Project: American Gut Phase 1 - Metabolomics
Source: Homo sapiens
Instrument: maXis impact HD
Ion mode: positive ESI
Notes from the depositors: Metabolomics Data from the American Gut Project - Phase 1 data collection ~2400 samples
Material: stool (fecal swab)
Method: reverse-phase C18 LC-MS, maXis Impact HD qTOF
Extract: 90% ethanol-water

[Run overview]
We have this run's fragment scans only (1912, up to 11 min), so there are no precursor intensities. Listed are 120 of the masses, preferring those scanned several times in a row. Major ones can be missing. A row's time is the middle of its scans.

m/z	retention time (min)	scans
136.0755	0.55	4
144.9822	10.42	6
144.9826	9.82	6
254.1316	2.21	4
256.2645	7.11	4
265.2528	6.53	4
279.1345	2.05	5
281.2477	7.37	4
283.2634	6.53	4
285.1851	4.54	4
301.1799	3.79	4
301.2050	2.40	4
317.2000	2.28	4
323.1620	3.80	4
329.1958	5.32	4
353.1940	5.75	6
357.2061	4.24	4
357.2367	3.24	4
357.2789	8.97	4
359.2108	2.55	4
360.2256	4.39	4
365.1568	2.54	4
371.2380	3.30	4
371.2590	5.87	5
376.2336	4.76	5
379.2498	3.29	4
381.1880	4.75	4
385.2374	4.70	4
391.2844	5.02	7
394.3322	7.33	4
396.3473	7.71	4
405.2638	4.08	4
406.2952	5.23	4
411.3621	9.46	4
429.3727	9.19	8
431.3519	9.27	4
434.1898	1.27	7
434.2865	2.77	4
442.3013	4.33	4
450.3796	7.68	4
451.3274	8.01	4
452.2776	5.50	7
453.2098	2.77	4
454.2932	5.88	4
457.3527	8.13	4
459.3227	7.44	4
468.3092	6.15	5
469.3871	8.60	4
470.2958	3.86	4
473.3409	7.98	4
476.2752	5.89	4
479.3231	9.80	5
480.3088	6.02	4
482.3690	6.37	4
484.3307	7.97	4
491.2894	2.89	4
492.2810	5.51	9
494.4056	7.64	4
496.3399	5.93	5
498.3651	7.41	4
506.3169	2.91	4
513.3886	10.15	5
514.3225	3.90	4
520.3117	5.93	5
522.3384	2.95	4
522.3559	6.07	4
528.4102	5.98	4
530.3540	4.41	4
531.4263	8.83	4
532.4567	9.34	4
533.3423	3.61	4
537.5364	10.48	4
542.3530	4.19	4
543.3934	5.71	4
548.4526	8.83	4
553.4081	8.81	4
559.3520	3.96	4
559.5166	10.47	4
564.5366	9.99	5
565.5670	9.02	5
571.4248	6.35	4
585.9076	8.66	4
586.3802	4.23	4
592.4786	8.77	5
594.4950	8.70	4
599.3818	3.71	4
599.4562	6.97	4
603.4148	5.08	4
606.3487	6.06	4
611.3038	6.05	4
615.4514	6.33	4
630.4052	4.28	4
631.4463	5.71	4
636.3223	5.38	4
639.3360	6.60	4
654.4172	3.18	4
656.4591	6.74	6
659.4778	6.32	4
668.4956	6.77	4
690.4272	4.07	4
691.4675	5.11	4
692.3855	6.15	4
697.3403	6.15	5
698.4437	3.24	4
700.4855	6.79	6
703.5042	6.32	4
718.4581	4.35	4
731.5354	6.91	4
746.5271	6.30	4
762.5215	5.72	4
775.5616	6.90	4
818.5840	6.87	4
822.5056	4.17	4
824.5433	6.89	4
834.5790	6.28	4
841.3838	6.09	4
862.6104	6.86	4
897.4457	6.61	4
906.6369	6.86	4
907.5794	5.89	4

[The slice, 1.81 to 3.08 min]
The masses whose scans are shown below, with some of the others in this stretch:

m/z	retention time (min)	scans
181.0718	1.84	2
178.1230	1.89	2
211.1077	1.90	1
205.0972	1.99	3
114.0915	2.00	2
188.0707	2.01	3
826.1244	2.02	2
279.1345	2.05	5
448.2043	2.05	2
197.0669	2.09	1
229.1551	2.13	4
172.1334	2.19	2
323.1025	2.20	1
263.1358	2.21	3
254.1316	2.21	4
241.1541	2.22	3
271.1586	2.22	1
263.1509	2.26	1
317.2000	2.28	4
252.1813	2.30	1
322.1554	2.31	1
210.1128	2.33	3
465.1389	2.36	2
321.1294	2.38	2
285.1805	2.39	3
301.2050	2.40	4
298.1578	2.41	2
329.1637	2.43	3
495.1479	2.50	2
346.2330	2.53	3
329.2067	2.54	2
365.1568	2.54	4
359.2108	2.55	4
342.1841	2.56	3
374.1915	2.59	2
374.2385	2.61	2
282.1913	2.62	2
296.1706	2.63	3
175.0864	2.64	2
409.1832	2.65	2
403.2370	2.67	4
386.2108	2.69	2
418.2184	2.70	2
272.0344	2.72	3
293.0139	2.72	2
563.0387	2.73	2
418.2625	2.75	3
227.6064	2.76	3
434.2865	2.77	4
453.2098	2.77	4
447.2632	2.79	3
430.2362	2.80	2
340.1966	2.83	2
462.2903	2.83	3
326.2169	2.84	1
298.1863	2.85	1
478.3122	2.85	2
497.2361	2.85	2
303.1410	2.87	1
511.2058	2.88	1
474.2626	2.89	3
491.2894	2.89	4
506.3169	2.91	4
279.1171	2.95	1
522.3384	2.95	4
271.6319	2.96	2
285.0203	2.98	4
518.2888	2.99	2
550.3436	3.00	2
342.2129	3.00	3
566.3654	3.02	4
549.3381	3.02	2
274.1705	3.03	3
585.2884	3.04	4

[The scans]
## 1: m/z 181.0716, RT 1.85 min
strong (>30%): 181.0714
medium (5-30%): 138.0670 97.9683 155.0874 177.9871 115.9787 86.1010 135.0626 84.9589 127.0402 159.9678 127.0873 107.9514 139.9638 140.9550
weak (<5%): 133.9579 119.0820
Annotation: Losses from the precursor: HNCO to 138.0670. Composition C7H9N4O2+; not identified further. This scan alone may not settle the call.

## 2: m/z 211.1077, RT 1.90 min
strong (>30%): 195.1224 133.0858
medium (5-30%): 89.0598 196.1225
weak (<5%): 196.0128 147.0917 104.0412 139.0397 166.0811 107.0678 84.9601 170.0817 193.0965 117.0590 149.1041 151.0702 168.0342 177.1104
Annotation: Tentative composition C10H15N2O3+. This scan alone may not settle the call. Much of the strong signal is not assigned to this ion.

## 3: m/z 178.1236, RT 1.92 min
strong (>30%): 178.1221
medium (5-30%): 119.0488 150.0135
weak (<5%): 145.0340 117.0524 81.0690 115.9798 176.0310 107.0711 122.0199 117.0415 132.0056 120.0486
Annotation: Composition C11H16NO+; not identified further. This scan alone may not settle the call.

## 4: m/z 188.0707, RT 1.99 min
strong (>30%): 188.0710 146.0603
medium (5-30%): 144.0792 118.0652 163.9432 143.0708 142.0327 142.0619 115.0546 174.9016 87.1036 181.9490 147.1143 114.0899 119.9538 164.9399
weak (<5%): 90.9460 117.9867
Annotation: Losses from the precursor: C2H2O to 146.0603. Assigned ions: 146.0603 C9H8NO+, 118.0652 C8H8N+, 115.0546 C9H7+. Composition C11H10NO2+; not identified further.

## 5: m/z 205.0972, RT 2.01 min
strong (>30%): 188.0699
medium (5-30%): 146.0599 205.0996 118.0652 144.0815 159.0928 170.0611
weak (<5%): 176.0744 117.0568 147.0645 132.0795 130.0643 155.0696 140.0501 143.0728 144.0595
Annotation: Losses: H3N (ammonia) to 188.0699. C11H12N2O2, seen as [M+H]+. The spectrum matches Tryptophan, NC(Cc1c[nH]c2ccccc12)C(=O)O (MSI level 2). Ambiguous: O=C(O)CNCc1c[nH]c2ccccc12 fits too. Class: Indoles and derivatives.

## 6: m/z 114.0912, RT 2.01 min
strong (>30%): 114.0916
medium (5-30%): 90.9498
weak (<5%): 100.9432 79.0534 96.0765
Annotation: Losses from the precursor: H2O + NH3 to 79.0534. Composition C6H12NO+; not identified further.

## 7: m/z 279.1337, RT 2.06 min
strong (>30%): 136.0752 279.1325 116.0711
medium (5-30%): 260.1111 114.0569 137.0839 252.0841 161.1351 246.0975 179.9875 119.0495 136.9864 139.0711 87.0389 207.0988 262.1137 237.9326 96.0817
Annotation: Fragment formulas: 139.0711 C3H11N2O4+, 136.0752 C8H10NO+, 119.0495 C8H7O+, 116.0711 C5H10NO2+. Likely tyrosyl-proline, NC(Cc1ccc(O)cc1)C(=O)N1CCCC1C(=O)O or a close isomer (C14H18N2O4, [M+H]+). Likely class: Carboxylic acids and derivatives.
Chance of each structure for C14H18N2O4 [M+H]+:
  tyrosyl-proline, NC(Cc1ccc(O)cc1)C(=O)N1CCCC1C(=O)O, p=0.43
  something else, p=0.57

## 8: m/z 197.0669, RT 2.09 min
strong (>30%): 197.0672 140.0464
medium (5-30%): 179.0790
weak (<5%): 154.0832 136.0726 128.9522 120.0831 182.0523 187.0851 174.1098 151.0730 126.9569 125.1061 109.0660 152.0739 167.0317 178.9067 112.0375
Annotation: Likely formula C7H8N4O3 ([M+H]+, ion C7H9N4O3+).
Chance of each structure for C7H8N4O3 [M+H]+:
  1,7-dimethyluric acid, Cn1c(=O)[nH]c2[nH]c(=O)n(C)c2c1=O, p=0.20
  something else, p=0.80

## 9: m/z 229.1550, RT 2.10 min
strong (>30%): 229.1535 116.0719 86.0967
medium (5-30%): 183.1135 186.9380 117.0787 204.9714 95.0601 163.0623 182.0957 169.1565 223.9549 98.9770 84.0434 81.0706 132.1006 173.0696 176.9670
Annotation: Losses from the precursor: C2H6O to 183.1135. Peaks explained: 183.1135 C9H15N2O2+, 95.0601 C5H7N2+, 86.0967 C5H12N+, 81.0706 C6H9+. Likely formula C11H20N2O3 ([M+H]+, ion C11H21N2O3+).

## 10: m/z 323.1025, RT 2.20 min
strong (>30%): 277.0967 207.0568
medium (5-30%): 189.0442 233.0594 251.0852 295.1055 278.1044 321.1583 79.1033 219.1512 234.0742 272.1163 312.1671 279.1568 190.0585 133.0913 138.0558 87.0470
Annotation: Losses from the precursor: CH2O2 to 277.0967. Peaks explained: 277.0967 C17H13N2O2+, 233.0594 C16H9O2+, 138.0558 C7H8NO2+. Likely formula C18H14N2O4 ([M+H]+, ion C18H15N2O4+).

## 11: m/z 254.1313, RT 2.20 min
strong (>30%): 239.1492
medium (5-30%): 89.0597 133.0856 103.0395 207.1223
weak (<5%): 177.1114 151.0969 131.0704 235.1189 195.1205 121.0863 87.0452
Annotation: No confident match or formula.

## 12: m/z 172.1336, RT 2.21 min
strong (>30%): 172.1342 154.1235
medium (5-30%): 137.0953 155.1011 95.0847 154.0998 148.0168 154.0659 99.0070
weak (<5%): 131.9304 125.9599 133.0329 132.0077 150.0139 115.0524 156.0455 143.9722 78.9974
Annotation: Losses from the precursor: H2O to 154.1235. Likely gabapentin, NCC1(CC(=O)O)CCCCC1 (C9H17NO2, [M+H]+). This scan alone may not settle the call.
Chance of each structure for C9H17NO2 [M+H]+:
  gabapentin, NCC1(CC(=O)O)CCCCC1, p=0.82
  something else, p=0.18

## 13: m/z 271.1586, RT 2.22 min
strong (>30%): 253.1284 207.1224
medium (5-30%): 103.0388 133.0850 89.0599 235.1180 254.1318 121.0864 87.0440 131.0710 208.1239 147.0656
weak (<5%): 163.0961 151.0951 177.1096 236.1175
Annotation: Low-mass fragments fit 121.0864 C5H13O3+.

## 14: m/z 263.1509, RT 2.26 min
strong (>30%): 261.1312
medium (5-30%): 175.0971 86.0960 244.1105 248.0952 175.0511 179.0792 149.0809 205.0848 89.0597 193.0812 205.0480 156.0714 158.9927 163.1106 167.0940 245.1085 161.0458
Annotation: Low-mass fragments fit 89.0597 C4H9O2+, 86.0960 C5H12N+.

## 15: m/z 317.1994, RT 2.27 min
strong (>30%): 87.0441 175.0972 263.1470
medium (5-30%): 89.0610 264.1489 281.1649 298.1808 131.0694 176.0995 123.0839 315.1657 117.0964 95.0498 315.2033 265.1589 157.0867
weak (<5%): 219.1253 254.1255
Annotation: Low-mass fragments fit 95.0498 C6H7O+, 87.0441 C4H7O2+.

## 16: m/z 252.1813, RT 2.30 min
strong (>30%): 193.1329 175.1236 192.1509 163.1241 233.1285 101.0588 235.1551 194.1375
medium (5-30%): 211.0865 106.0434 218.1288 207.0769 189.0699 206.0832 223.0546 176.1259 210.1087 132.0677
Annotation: Losses from the precursor: NH3 to 235.1551.

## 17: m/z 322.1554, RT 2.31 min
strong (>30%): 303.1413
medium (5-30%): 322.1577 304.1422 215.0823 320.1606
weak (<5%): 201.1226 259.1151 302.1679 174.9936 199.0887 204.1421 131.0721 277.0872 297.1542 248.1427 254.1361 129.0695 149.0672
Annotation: Tentative composition C19H20N3O2+. This scan alone may not settle the call.

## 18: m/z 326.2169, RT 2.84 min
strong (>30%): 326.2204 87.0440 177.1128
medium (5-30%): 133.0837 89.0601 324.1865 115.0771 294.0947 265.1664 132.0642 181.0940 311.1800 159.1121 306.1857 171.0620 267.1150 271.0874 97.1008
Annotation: Low-mass fragments fit 97.1008 C7H13+, 89.0601 C4H9O2+, 87.0440 C4H7O2+.

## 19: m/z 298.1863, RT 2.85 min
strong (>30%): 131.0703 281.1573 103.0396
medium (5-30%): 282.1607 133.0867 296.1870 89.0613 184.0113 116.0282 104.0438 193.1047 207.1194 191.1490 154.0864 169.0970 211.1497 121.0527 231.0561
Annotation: Tentative composition C12H28NO7+.
Chance of each structure for C12H24O7 [M+NH4]+:
  CCOC(=O)COCCOCCOCCOCCO, p=0.38
  something else, p=0.62

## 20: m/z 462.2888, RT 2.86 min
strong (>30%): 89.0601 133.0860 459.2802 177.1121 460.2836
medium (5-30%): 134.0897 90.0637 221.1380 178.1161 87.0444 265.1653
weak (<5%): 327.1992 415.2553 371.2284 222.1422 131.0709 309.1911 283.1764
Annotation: Likely formula C19H40O11 ([M+NH4]+, ion C19H44NO11+). This scan alone may not settle the call.
Chance of each structure for C19H40O11 [M+NH4]+:
  OCCOCCOCCOCCOCCOCCOCCOCCOCCOCO, p=0.20
  COC(O)COCCOCCOCCOCCOCCOCCOCCOCCO, p=0.03
  something else, p=0.77

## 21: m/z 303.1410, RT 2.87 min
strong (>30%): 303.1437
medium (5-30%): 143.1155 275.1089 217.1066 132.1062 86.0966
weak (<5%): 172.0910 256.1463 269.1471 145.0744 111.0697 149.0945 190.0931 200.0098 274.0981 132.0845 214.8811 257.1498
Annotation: Losses from the precursor: C2H4 to 275.1089. Low-mass fragments fit 86.0966 C5H12N+.

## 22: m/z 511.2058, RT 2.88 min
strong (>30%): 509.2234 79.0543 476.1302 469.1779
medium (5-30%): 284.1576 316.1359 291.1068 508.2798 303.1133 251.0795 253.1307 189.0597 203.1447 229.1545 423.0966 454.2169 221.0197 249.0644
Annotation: Low-mass fragments fit 79.0543 C6H7+.

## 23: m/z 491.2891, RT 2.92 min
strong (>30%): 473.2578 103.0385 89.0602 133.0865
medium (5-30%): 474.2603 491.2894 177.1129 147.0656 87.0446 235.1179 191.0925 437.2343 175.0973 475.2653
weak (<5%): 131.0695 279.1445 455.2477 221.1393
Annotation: Tentative composition C28H44O5P+. The call may need more than this one scan.

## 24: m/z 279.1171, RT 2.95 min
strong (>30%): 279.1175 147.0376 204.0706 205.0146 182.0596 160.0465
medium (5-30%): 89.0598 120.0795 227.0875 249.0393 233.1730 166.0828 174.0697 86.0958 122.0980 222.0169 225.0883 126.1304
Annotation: Low-mass fragments fit 89.0598 C4H9O2+, 86.0958 C5H12N+.

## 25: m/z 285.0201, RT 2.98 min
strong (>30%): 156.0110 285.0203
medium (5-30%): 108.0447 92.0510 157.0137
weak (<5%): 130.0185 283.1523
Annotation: Tentatively Sulfachloropyridazine, Nc1ccc(S(=O)(=O)Nc2ccc(Cl)nn2)cc1 (C10H9ClN4O2S, [M+H]+). This scan alone may not settle the call.
Chance of each structure for C10H9ClN4O2S [M+H]+:
  Sulfachloropyridazine, Nc1ccc(S(=O)(=O)Nc2ccc(Cl)nn2)cc1, p=0.54
  Sulfaclozine, Nc1ccc(S(=O)(=O)Nc2cncc(Cl)n2)cc1, p=0.32
  sulfachlorpyrazine, Nc1ccc(S(=O)(=O)Nc2cnc(Cl)cn2)cc1, p=0.03
  something else, p=0.11

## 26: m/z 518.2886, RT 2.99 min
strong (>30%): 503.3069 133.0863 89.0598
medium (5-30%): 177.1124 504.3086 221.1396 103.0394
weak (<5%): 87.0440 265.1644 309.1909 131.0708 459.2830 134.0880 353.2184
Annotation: Low-mass fragments fit 103.0394 C4H7O3+, 89.0598 C4H9O2+.

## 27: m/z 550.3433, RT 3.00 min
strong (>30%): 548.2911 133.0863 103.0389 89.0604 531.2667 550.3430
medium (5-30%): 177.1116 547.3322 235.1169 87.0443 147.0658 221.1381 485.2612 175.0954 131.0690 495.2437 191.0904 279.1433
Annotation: Likely formula C23H48O13 ([M+NH4]+, ion C23H52NO13+).

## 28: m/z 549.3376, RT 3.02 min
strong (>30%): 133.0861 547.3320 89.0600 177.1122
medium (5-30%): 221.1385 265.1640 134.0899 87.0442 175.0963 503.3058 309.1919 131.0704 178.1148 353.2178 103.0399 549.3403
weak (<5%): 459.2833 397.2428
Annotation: Low-mass fragments fit 103.0399 C4H7O3+, 89.0600 C4H9O2+, 87.0442 C4H7O2+.

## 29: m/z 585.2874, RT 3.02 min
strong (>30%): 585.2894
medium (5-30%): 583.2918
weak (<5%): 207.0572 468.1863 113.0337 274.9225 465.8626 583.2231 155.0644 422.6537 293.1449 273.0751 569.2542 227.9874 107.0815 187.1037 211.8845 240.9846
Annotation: Tentative composition C24H50KO13+. This scan alone may not settle the call.

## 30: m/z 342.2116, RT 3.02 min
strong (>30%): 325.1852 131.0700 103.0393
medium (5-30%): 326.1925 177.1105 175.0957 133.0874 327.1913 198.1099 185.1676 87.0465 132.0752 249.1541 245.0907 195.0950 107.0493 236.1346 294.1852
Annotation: Losses from the precursor: NH3 to 325.1852. Tentatively CCOC(=O)COCCOCCOCCOCCOCCO (C14H28O8, [M+NH4]+). Likely class: Carboxylic acids and derivatives. This scan alone may not settle the call.
Chance of each structure for C14H28O8 [M+NH4]+:
  CCOC(=O)COCCOCCOCCOCCOCCO, p=0.58
  something else, p=0.42

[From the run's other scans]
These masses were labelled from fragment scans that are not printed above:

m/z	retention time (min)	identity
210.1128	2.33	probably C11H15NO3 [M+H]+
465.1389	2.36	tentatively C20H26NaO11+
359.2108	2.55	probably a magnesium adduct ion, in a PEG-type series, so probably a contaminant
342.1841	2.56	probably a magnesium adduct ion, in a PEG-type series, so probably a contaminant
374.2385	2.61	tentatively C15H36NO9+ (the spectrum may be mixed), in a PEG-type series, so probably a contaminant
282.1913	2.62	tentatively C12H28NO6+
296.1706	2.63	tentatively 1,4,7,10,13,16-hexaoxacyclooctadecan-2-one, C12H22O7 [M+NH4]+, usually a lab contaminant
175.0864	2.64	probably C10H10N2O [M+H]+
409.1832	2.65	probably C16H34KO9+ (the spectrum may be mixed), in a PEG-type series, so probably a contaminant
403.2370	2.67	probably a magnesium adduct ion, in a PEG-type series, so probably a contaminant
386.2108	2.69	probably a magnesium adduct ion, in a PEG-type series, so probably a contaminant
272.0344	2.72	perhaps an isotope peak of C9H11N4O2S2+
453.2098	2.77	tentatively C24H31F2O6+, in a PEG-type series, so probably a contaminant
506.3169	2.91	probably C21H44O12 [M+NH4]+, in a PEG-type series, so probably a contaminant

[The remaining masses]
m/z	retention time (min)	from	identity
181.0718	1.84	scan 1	probably C7H9N4O2+
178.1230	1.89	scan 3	probably C11H16NO+
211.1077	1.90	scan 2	tentatively C10H15N2O3+ (the spectrum may be mixed)
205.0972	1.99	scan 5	putatively Tryptophan or an isomer, C11H12N2O2 [M+H]+
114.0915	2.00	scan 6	probably C6H12NO+
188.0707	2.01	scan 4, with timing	probably [M+H-NH3]+ of the molecule that gives 205.0972 (putatively Tryptophan or an isomer)
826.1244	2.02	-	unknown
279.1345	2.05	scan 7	likely tyrosyl-proline or an isomer, C14H18N2O4 [M+H]+
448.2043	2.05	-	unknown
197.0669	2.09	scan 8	probably C7H8N4O3 [M+H]+
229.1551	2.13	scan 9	probably C11H20N2O3 [M+H]+
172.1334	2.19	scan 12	likely gabapentin, C9H17NO2 [M+H]+
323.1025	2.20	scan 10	probably C18H14N2O4 [M+H]+
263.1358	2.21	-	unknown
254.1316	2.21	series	likely an ethoxylated polymer, in a series 44.026 Da apart in neutral mass
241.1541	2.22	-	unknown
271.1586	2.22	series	likely an ethoxylated polymer, in a series 44.026 Da apart in neutral mass
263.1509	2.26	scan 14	unknown
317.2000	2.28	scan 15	unknown
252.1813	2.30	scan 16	unknown
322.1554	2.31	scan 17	tentatively C19H20N3O2+
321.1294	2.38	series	likely an ethoxylated polymer, in a series 44.026 Da apart in neutral mass
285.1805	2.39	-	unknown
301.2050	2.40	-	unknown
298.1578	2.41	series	likely an ethoxylated polymer, in a series 44.026 Da apart in neutral mass
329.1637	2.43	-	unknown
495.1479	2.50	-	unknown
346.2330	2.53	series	likely an ethoxylated polymer, in a series 44.026 Da apart in neutral mass
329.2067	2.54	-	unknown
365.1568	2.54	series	likely an ethoxylated polymer, in a series 44.026 Da apart in neutral mass
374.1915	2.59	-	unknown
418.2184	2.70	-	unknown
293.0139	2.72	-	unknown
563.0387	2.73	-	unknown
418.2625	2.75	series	likely an ethoxylated polymer, in a series 44.026 Da apart in neutral mass
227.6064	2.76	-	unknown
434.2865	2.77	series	likely an ethoxylated polymer, in a series 44.026 Da apart in neutral mass
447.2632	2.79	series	likely an ethoxylated polymer, in a series 44.026 Da apart in neutral mass
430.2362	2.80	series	likely an ethoxylated polymer, in a series 44.026 Da apart in neutral mass
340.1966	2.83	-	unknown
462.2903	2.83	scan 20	probably C19H40O11 [M+NH4]+, in a PEG-type series, so probably a contaminant
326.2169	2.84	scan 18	unknown
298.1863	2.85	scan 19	tentatively C12H28NO7+, in a PEG-type series, so probably a contaminant
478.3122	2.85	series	likely an ethoxylated polymer, in a series 44.026 Da apart in neutral mass
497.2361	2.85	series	likely an ethoxylated polymer, in a series 44.026 Da apart in neutral mass
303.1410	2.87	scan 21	unknown
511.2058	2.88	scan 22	unknown
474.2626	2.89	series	likely an ethoxylated polymer, in a series 44.026 Da apart in neutral mass
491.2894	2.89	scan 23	tentatively C28H44O5P+, in a PEG-type series, so probably a contaminant
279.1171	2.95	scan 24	unknown
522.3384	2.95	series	likely an ethoxylated polymer, in a series 44.026 Da apart in neutral mass
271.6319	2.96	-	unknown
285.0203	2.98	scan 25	tentatively Sulfachloropyridazine, C10H9ClN4O2S [M+H]+, often an added standard
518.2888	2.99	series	likely an ethoxylated polymer, in a series 44.026 Da apart in neutral mass
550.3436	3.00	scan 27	probably C23H48O13 [M+NH4]+, in a PEG-type series, so probably a contaminant
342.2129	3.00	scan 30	tentatively CCOC(=O)COCCOCCOCCOCCOCCO, C14H28O8 [M+NH4]+, usually a lab contaminant
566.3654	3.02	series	likely an ethoxylated polymer, in a series 44.026 Da apart in neutral mass
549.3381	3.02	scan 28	unknown
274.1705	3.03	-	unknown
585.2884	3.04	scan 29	tentatively C24H50KO13+

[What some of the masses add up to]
- At 1.99 min, 2 masses probably come from one molecule, putatively Tryptophan or an isomer (C11H12N2O2): 205.0972 [M+H]+ and 188.0707 [M+H-NH3]+.